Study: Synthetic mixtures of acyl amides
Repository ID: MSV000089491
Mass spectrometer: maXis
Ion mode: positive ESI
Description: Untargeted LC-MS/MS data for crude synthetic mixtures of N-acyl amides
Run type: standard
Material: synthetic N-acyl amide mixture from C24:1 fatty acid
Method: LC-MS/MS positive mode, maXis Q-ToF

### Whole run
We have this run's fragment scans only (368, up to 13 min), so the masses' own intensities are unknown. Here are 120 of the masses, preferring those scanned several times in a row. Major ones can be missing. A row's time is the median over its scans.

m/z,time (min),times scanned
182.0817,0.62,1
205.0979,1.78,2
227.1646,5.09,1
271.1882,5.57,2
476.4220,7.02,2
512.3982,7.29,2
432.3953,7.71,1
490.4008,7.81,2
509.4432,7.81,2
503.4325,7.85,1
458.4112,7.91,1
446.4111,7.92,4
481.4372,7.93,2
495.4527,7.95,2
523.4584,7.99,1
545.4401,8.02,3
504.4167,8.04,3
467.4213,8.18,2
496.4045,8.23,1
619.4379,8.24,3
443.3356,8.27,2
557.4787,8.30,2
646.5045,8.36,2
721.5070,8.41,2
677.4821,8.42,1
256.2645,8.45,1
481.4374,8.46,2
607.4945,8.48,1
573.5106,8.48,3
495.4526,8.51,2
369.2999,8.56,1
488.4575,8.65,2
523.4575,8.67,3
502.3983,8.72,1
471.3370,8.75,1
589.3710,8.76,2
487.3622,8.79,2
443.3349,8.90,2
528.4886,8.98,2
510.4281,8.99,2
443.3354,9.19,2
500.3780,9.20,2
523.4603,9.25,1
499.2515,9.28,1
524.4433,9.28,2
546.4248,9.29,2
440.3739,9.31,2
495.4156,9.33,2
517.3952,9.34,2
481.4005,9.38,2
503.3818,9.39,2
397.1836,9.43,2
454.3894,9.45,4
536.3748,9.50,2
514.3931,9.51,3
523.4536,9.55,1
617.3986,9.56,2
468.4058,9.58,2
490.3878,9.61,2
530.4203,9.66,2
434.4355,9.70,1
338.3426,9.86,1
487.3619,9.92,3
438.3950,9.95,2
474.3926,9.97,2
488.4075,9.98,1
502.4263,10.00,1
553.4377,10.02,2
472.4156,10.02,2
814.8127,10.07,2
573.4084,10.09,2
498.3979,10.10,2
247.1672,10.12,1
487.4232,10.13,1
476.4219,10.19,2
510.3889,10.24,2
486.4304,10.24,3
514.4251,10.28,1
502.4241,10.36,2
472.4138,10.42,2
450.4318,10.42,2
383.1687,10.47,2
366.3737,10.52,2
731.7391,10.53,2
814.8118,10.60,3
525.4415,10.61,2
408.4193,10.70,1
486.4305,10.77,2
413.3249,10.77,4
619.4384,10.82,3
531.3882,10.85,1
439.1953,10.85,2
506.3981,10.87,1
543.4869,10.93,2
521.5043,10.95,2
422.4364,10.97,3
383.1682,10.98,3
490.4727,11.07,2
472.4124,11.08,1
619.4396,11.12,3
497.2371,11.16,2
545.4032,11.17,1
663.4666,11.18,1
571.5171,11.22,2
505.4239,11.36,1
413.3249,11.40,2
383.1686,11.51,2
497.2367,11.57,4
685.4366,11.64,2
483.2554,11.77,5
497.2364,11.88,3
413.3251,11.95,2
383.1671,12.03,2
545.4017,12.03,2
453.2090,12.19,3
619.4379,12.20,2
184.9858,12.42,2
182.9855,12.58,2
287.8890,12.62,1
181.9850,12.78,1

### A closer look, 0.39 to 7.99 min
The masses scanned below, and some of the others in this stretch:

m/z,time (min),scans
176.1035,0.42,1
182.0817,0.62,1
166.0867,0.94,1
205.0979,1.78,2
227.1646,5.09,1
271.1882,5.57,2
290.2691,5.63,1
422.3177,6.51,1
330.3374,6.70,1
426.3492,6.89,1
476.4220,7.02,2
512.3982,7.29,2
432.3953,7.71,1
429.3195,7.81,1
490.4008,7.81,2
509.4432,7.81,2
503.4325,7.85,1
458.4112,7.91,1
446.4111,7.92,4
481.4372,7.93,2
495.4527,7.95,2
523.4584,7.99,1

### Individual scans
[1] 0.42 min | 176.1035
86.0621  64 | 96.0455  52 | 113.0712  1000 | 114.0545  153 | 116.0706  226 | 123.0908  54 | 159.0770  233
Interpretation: [M+H]+ of Citrulline (C6H13N3O3); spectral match. N=C(O)NCCCC(N)C(=O)O A positional isomer or stereoisomer could give the same spectrum.
Assigned peaks: 159.0770 C6H11N2O3+ loss of NH3 | 116.0706 C5H10NO2+ (piece *CCCC(N)C(=O)O) | 114.0545 C5H8NO2+ loss of CH6N2O | 113.0712 C5H9N2O+ loss of CH5NO2 | 96.0455 C5H6NO+

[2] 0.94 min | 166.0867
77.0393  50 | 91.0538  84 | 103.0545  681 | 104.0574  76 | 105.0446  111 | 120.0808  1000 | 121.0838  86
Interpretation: Level 2: Phenylalanine | C9H11NO2 | [M+H]+ | NC(Cc1ccccc1)C(=O)O.
Assigned peaks: 120.0808 C8H10N+ phenylalanine immonium | 103.0545 C8H7+ loss of CH5NO2 | 91.0538 C7H7+ benzyl/tropylium

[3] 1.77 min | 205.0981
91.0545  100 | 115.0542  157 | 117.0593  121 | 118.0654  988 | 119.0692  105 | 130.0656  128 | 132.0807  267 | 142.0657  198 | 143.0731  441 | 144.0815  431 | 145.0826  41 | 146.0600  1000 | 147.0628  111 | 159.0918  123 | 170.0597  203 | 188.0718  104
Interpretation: [M+H]+, C11H12N2O2, NC(Cc1c[nH]c2ccccc12)C(=O)O, Tryptophan [level 2] Isomers are not excluded.
Assigned peaks: 188.0718 C11H10NO2+ loss of NH3 | 170.0597 C11H8NO+ loss of H2O + NH3 | 159.0918 C10H11N2+ tryptophan immonium | 146.0600 C9H8NO+ loss of C2H5NO | 144.0815 C10H10N+ loss of CH3NO2 | 143.0731 C10H9N+• | 142.0657 C10H8N+ loss of CH5NO2 | 132.0807 C9H10N+ (piece *Cc1c[nH]c2ccccc12) | 130.0656 C9H8N+ indolylmethyl (quinolinium) | 118.0654 C8H8N+ (piece *c1c[nH]c2ccccc12) | 115.0542 C9H7+ loss of C2H6N2O2 | 91.0545 C7H7+ loss of C4H6N2O2

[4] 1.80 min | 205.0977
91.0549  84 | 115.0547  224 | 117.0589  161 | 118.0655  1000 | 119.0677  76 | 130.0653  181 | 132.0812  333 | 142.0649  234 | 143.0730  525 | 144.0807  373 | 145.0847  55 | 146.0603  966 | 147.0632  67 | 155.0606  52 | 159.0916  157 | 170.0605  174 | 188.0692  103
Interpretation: [M+H]+ of Tryptophan (C11H12N2O2); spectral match. NC(Cc1c[nH]c2ccccc12)C(=O)O Isomers are not excluded.
Assigned peaks: 170.0605 C11H8NO+ loss of H2O + NH3 | 159.0916 C10H11N2+ tryptophan immonium | 146.0603 C9H8NO+ loss of C2H5NO | 144.0807 C10H10N+ loss of CH3NO2 | 143.0730 C10H9N+• | 142.0649 C10H8N+ loss of CH5NO2 | 132.0812 C9H10N+ (piece *Cc1c[nH]c2ccccc12) | 130.0653 C9H8N+ indolylmethyl (quinolinium) | 118.0655 C8H8N+ (piece *c1c[nH]c2ccccc12) | 115.0547 C9H7+ loss of C2H6N2O2 | 91.0549 C7H7+ loss of C4H6N2O2

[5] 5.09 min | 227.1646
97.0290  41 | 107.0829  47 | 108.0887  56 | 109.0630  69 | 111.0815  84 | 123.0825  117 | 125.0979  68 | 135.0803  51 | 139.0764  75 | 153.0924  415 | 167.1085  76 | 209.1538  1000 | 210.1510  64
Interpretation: Tentative composition C13H23O3+. Another ion of the same compound would help confirm this.
Assigned peaks: 209.1538 C13H21O2+ loss of H2O | 139.0764 C8H11O2+ loss of C5H12O | 111.0815 C7H11O+ loss of C6H12O2 | 97.0290 C5H5O2+ loss of C8H18O

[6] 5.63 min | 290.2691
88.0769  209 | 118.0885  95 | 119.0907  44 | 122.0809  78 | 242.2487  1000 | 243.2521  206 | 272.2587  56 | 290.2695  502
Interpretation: Likely formula C16H35NO3 ([M+H]+, ion C16H36NO3+).
Assigned peaks: 290.2695 precursor | 272.2587 C16H34NO2+ loss of H2O | 242.2487 C15H32NO+ loss of CH4O2 | 122.0809 C4H12NO3+ loss of C12H24
Structure candidates for C16H35NO3 [M+H]+, most likely first: N,N-bis(2-hydroxyethyl)dodecan-1-amine oxide, CCCCCCCCCCCC[N+]([O-])(CCO)CCO 0.46 | other 0.54

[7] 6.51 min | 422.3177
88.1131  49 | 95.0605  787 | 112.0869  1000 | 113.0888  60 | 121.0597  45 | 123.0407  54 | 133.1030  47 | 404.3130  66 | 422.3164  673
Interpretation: Likely histamine-C22:6, CCC=CCC=CCC=CCC=CCC=CCC=CCCC(=O)NCCc1ncc[nH]1 or a close isomer (C27H39N3O, [M+H]+).
Assigned peaks: 422.3164 precursor | 112.0869 C5H10N3+ | 95.0605 C5H7N2+ | 88.1131 C5H14N+
Structure candidates for C27H39N3O [M+H]+, most likely first: histamine-C22:6, CCC=CCC=CCC=CCC=CCC=CCC=CCCC(=O)NCCc1ncc[nH]1 0.12 | other 0.88

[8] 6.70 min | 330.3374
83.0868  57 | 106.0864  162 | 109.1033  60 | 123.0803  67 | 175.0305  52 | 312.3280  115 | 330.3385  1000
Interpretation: The ion is C20H44NO2+.
Assigned peaks: 330.3385 precursor | 312.3280 C20H42NO+ loss of H2O | 106.0864 C4H12NO2+
Structure candidates, most likely first: eicosanoate, CCCCCCCCCCCCCCCCCCCC(=O)O as [M+NH4]+ 0.19 | 2-(dimethylamino)octadecane-3,5-diol, CCCCCCCCCCCCCC(O)CC(O)C(C)N(C)C as [M+H]+ 0.05 | other 0.76

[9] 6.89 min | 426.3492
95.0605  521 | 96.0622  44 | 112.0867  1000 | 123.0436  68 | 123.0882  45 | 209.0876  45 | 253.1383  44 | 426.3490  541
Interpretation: Likely CCCCCC=CCC=CCC=CCC=CCCCCCC(=O)NCCc1ncc[nH]1 or a close isomer (C27H43N3O, [M+H]+). Class: Fatty Acyls.
Assigned peaks: 426.3490 precursor | 112.0867 C5H10N3+ | 95.0605 C5H7N2+
Structure candidates for C27H43N3O [M+H]+, most likely first: CCCCCC=CCC=CCC=CCC=CCCCCCC(=O)NCCc1ncc[nH]1 0.16 | other 0.84

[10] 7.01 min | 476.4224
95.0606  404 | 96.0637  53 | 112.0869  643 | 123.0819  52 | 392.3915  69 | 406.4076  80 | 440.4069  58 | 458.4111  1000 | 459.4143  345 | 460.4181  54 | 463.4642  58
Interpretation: Likely formula C29H53N3O2 ([M+H]+, ion C29H54N3O2+). Class: Fatty Acyls.
Assigned peaks: 458.4111 C29H52N3O+ loss of H2O | 112.0869 C5H10N3+ | 95.0606 C5H7N2+

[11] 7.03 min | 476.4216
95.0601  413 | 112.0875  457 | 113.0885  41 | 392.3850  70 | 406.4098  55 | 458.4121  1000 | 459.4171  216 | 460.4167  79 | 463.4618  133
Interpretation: Likely formula C29H53N3O2 ([M+H]+, ion C29H54N3O2+). Class: Fatty Acyls.
Assigned peaks: 458.4121 C29H52N3O+ loss of H2O | 112.0875 C5H10N3+ | 95.0601 C5H7N2+

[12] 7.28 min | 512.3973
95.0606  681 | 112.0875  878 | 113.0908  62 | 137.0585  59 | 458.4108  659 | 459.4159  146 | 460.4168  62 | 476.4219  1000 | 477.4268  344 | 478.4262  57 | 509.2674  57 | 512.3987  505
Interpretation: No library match. No confident formula. Mass differences fit HCl to 476.4219. By mass alone: 95.0606 C5H7N2+.

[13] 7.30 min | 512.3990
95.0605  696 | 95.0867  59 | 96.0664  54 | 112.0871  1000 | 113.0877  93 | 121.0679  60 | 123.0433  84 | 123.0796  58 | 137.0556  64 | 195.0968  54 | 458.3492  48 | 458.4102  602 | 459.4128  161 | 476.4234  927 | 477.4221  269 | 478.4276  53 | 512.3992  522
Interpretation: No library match. No confident formula. Mass differences fit HCl to 476.4234. By mass alone: 112.0871 C5H10N3+, 95.0605 C5H7N2+.

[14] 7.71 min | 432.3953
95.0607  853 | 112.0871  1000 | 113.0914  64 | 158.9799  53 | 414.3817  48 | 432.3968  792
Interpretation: Likely formula C27H49N3O ([M+H]+, ion C27H50N3O+). Class: Fatty Acyls.
Assigned peaks: 432.3968 precursor | 112.0871 C5H10N3+ | 95.0607 C5H7N2+
Structure candidates for C27H49N3O [M+H]+, most likely first: CCCCCCCCCCC=CCCCCCCCCCC(=O)NCCc1ncc[nH]1 (in silico) 0.09 | other 0.91

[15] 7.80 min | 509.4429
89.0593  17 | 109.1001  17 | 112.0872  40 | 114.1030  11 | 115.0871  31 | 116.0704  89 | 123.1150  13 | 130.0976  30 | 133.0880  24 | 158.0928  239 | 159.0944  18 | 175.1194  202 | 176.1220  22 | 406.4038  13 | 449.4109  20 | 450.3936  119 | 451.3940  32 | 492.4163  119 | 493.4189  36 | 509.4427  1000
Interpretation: Likely formula C29H56N4O3 ([M+H]+, ion C29H57N4O3+).
Assigned peaks: 509.4427 precursor | 492.4163 C29H54N3O3+ loss of NH3 | 449.4109 C28H53N2O2+ loss of CH4N2O | 175.1194 C6H15N4O2+ | 158.0928 C6H12N3O2+ | 130.0976 C5H12N3O+ | 116.0704 C5H10NO2+ | 115.0871 C5H11N2O+ | 114.1030 C5H12N3+ | 112.0872 C5H10N3+

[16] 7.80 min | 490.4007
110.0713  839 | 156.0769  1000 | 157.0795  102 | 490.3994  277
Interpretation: The ion is C29H52N3O3+.
Assigned peaks: 490.3994 precursor | 156.0769 C6H10N3O2+ | 110.0713 C5H8N3+

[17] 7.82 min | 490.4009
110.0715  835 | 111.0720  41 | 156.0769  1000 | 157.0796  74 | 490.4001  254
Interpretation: The ion is C29H52N3O3+. Class: Carboxylic acids and derivatives.
Assigned peaks: 490.4001 precursor | 156.0769 C6H10N3O2+ | 110.0715 C5H8N3+

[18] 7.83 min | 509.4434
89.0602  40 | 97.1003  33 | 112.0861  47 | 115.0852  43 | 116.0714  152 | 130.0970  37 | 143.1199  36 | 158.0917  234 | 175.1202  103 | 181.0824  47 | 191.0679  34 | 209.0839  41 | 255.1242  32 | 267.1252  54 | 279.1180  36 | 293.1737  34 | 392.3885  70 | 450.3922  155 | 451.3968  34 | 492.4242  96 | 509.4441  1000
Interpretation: Likely formula C29H56N4O3 ([M+H]+, ion C29H57N4O3+).
Assigned peaks: 509.4441 precursor | 450.3922 C26H50N4O2+• | 392.3885 C26H50NO+ loss of C3H7N3O2 | 158.0917 C6H12N3O2+ | 130.0970 C5H12N3O+ | 116.0714 C5H10NO2+

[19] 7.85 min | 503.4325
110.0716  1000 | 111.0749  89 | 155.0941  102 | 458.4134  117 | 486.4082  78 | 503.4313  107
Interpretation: Likely formula C30H54N4O2 ([M+H]+, ion C30H55N4O2+).
Assigned peaks: 503.4313 precursor | 486.4082 C30H52N3O2+ loss of NH3 | 458.4134 C29H52N3O+ loss of CH3NO | 110.0716 C5H8N3+
Structure candidates for C30H54N4O2 [M+H]+, most likely first: CCCCCCCCC=CCCCCCCCCCCCCCC(=O)NC(Cc1cnc[nH]1)C(N)=O (in silico) 0.18 | CCCCCCCCC=CCCCCCCCCCCCCCC(=O)NC(=O)C(N)Cc1cnc[nH]1 (in silico) 0.05 | other 0.77

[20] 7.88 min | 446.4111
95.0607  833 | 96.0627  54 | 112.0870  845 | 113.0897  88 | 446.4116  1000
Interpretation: Likely formula C28H51N3O ([M+H]+, ion C28H52N3O+).
Assigned peaks: 446.4116 precursor | 112.0870 C5H10N3+ | 95.0607 C5H7N2+
Structure candidates for C28H51N3O [M+H]+, most likely first: C=CCCCCCCCCCCCCCCCCCCCCC(=O)NCCc1ncc[nH]1 (in silico) 0.19 | other 0.81

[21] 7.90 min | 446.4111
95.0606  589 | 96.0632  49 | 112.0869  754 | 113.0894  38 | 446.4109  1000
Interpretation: Likely formula C28H51N3O ([M+H]+, ion C28H52N3O+).
Assigned peaks: 446.4109 precursor | 112.0869 C5H10N3+ | 95.0606 C5H7N2+
Structure candidates for C28H51N3O [M+H]+, most likely first: C=CCCCCCCCCCCCCCCCCCCCCC(=O)NCCc1ncc[nH]1 (in silico) 0.19 | other 0.81

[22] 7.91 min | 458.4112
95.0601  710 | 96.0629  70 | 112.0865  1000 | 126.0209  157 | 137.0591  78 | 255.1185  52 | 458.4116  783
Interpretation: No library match. Tentative formulas, best first: C29H52N3O+, score 0.81. The first would be C29H51N3O as [M+H]+. Assuming C29H52N3O+: assigned product ions: 112.0865 C5H10N3+, 95.0601 C5H7N2+.

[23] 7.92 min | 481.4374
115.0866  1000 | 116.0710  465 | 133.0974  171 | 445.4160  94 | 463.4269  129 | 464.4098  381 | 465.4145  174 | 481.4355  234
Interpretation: Likely formula C29H56N2O3 ([M+H]+, ion C29H57N2O3+).
Assigned peaks: 481.4355 precursor | 464.4098 C29H54NO3+ loss of NH3 | 463.4269 C29H55N2O2+ loss of H2O | 445.4160 C29H53N2O+ loss of 2 H2O | 133.0974 C5H13N2O2+ | 116.0710 C5H10NO2+ | 115.0866 C5H11N2O+

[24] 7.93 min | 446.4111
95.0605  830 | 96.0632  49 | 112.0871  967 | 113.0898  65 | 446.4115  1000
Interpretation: Likely formula C28H51N3O ([M+H]+, ion C28H52N3O+).
Assigned peaks: 446.4115 precursor | 112.0871 C5H10N3+ | 95.0605 C5H7N2+
Structure candidates for C28H51N3O [M+H]+, most likely first: C=CCCCCCCCCCCCCCCCCCCCCC(=O)NCCc1ncc[nH]1 (in silico) 0.19 | other 0.81

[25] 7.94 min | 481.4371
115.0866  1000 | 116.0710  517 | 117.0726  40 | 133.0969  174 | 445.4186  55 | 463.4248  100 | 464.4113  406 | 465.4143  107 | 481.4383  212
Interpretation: Likely formula C29H56N2O3 ([M+H]+, ion C29H57N2O3+).
Assigned peaks: 481.4383 precursor | 464.4113 C29H54NO3+ loss of NH3 | 463.4248 C29H55N2O2+ loss of H2O | 133.0969 C5H13N2O2+ | 116.0710 C5H10NO2+ | 115.0866 C5H11N2O+

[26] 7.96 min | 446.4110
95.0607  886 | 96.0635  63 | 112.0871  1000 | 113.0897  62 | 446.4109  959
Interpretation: Likely formula C28H51N3O ([M+H]+, ion C28H52N3O+).
Assigned peaks: 446.4109 precursor | 112.0871 C5H10N3+ | 95.0607 C5H7N2+
Structure candidates for C28H51N3O [M+H]+, most likely first: C=CCCCCCCCCCCCCCCCCCCCCC(=O)NCCc1ncc[nH]1 (in silico) 0.19 | other 0.81

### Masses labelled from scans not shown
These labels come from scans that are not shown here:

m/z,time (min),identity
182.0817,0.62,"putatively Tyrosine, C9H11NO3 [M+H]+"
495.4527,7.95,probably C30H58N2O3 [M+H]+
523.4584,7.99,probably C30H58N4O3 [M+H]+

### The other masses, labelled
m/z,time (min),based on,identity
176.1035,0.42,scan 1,"putatively Citrulline, C6H13N3O3 [M+H]+"
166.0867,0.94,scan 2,"putatively Phenylalanine, C9H11NO2 [M+H]+"
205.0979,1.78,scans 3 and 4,"putatively Tryptophan, C11H12N2O2 [M+H]+"
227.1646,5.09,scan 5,tentatively C13H23O3+
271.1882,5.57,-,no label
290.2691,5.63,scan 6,probably C16H35NO3 [M+H]+
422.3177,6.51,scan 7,"likely histamine-C22:6 or an isomer, C27H39N3O [M+H]+"
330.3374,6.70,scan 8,C20H44NO2+
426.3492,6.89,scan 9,"likely CCCCCC=CCC=CCC=CCC=CCCCCCC(=O)NCCc1ncc[nH]1 or an isomer, C27H43N3O [M+H]+"
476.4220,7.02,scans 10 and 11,probably C29H53N3O2 [M+H]+
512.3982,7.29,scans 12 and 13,no label
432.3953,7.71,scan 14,probably C27H49N3O [M+H]+
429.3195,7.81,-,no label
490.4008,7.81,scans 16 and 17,C29H52N3O3+
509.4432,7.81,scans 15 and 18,probably C29H56N4O3 [M+H]+
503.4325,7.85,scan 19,probably C30H54N4O2 [M+H]+
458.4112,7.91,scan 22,no label
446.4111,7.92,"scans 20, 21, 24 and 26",probably C28H51N3O [M+H]+
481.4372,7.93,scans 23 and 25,probably C29H56N2O3 [M+H]+